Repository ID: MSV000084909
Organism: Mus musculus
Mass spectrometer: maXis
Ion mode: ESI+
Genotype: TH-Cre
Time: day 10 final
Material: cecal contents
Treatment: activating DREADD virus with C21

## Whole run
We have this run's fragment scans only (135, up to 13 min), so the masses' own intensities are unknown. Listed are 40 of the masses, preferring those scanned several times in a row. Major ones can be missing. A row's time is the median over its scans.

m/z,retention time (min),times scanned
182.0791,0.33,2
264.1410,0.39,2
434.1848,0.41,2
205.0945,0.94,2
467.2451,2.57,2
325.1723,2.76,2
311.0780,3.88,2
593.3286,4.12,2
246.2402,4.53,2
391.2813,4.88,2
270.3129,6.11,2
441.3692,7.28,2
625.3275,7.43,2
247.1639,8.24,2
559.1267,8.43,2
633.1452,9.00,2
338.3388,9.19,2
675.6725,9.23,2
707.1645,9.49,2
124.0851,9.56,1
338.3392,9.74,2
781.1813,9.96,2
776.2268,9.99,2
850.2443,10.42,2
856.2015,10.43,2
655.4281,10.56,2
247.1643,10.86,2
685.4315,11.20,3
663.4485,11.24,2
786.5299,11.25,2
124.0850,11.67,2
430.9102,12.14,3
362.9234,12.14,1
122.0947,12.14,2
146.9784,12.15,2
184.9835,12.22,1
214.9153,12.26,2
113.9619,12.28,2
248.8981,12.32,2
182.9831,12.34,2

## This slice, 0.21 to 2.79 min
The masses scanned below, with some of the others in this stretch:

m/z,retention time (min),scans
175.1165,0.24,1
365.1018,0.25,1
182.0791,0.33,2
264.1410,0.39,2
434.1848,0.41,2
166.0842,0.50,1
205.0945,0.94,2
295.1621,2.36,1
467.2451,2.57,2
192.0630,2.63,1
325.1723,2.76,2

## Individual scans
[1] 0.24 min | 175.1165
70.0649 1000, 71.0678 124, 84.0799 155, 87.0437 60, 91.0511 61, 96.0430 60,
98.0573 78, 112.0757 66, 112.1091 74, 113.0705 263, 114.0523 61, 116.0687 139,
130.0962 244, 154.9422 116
Likely Arginine, NC(N)=NCCCC(N)C(=O)O (C6H14N4O2, [M+H]+). Class: Carboxylic acids and derivatives.
Chance of each structure for C6H14N4O2 [M+H]+:
  Arginine, NC(N)=NCCCC(N)C(=O)O (0.72)
  other (0.28)
Peaks:
  70.0649 = C4H8N+ (C2H7N3O2 lost)
  84.0799 = C5H10N+ (CH5N3O2 lost)
  87.0437 = C4H7O2+ (C2H8N4 lost)
  96.0430 = C5H6NO+
  113.0705 = C5H9N2O+ (CH6N2O lost)
  130.0962 = C5H12N3O+ (CH3NO lost)

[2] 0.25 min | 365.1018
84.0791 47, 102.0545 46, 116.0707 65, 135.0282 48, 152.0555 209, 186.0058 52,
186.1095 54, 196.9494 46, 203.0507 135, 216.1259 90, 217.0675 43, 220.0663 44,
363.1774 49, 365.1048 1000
Neutral losses: C6H10O5 to 203.0507. Small ions: 102.0545 C4H8NO2+.

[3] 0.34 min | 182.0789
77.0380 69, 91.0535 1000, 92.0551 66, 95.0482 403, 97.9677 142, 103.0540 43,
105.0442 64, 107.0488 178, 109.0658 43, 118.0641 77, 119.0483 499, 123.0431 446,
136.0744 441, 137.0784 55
Likely Tyrosine, NC(Cc1ccc(O)cc1)C(=O)O (C9H11NO3, [M+H]+). Class: Carboxylic acids and derivatives.
Chance of each structure for C9H11NO3 [M+H]+:
  Tyrosine, NC(Cc1ccc(O)cc1)C(=O)O (0.89)
  other (0.11)
Peaks:
  77.0380 = C6H5+ phenyl
  91.0535 = C7H7+ benzyl/tropylium
  95.0482 = C6H7O+ (C3H5NO2 lost)
  103.0540 = C8H7+ (CH5NO3 lost)
  107.0488 = C7H7O+ hydroxybenzyl
  118.0641 = C8H8N+ (CH2O2 + H2O lost)
  119.0483 = C8H7O+ (CH5NO2 lost)
  123.0431 = C7H7O2+ (C2H5NO lost)
  136.0744 = C8H10NO+ tyrosine immonium

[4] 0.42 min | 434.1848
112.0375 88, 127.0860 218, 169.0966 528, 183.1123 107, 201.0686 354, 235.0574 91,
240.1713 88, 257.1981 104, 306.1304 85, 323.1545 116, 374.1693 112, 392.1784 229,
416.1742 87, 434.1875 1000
Ion C17H32N5O4S2+, likely [M+H]+ of C17H31N5O4S2; structure open.
Peaks:
  127.0860 = C6H11N2O+
  169.0966 = C8H13N2O2+
  183.1123 = C9H15N2O2+
  235.0574 = C10H9N3O4+•
  323.1545 = C12H27N4O2S2+ (C5H5NO2 lost)
  416.1742 = C17H30N5O3S2+ (H2O lost)
  434.1875 = precursor

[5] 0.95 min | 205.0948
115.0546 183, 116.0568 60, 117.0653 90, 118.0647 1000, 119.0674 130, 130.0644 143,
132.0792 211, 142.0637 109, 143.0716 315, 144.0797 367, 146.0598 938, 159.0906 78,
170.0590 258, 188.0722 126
Likely Tryptophan, NC(Cc1c[nH]c2ccccc12)C(=O)O (C11H12N2O2, [M+H]+). Class: Indoles and derivatives.
Chance of each structure for C11H12N2O2 [M+H]+:
  Tryptophan, NC(Cc1c[nH]c2ccccc12)C(=O)O (0.71)
  other (0.29)
Peaks:
  117.0653 = C4H9N2O2+ (C7H4 lost)
  118.0647 = C8H8N+ (C3H5NO2 lost)
  130.0644 = C9H8N+ indolylmethyl (quinolinium)
  132.0792 = C9H10N+ (C2H3NO2 lost)
  142.0637 = C10H8N+ (CH5NO2 lost)
  143.0716 = C10H9N+•
  144.0797 = C10H10N+ (CH3NO2 lost)
  146.0598 = C9H8NO+ (C2H5NO lost)
  159.0906 = C10H11N2+ tryptophan immonium
  170.0590 = C11H8NO+ (H2O + NH3 lost)

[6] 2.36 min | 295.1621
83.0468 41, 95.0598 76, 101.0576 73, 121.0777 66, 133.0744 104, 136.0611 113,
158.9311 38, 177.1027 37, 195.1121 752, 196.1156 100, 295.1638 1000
Best ion formula, uncertain: C15H23N2O4+. A better scan would help confirm this.
Peaks:
  95.0598 = C5H7N2+
  133.0744 = C8H9N2+ (C7H14O4 lost)
  195.1121 = C10H15N2O2+ (C5H8O2 lost)
  295.1638 = precursor

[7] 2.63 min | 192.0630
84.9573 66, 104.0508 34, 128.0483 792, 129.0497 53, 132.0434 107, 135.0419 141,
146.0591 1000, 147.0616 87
Likely (2-oxo-2,3-dihydro-1H-indol-3-yl)acetic acid, O=C(O)CC1C(O)=Nc2ccccc21 (C10H9NO3, [M+H]+). Class: Indoles and derivatives.
Chance of each structure for C10H9NO3 [M+H]+:
  (2-oxo-2,3-dihydro-1H-indol-3-yl)acetic acid, O=C(O)CC1C(O)=Nc2ccccc21 (0.87)
  other (0.13)
Peaks:
  128.0483 = C9H6N+ (CH2O2 + H2O lost)
  132.0434 = C8H6NO+ (C2H4O2 lost)
  146.0591 = C9H8NO+ (CH2O2 lost)

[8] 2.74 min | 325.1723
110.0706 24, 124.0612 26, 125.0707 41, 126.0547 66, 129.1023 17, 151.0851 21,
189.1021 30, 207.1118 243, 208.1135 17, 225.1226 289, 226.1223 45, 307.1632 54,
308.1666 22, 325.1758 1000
Neutral losses: H2O to 307.1632. Tentative formulas, best first: C16H25N2O5+ 0.78. If right, neutral C16H24N2O5, [M+H]+. If C16H25N2O5+: assigned product ions: 307.1632 C16H23N2O4+, 225.1226 C11H17N2O3+, 207.1118 C11H15N2O2+, 151.0851 C8H11N2O+, 129.1023 C6H13N2O+, 126.0547 C6H8NO2+, 125.0707 C6H9N2O+.

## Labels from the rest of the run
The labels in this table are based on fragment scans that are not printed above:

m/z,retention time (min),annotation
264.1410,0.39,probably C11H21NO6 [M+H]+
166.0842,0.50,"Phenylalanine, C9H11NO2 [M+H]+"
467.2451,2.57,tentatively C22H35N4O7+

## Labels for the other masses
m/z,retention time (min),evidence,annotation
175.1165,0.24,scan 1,"likely Arginine, C6H14N4O2 [M+H]+"
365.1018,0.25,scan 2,unassigned
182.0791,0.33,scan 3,"likely Tyrosine, C9H11NO3 [M+H]+"
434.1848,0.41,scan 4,probably C17H31N5O4S2 [M+H]+
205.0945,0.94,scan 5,"likely Tryptophan, C11H12N2O2 [M+H]+"
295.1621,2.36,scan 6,tentatively C15H23N2O4+
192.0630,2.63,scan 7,"likely (2-oxo-2,3-dihydro-1H-indol-3-yl)acetic acid, C10H9NO3 [M+H]+"
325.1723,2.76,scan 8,unassigned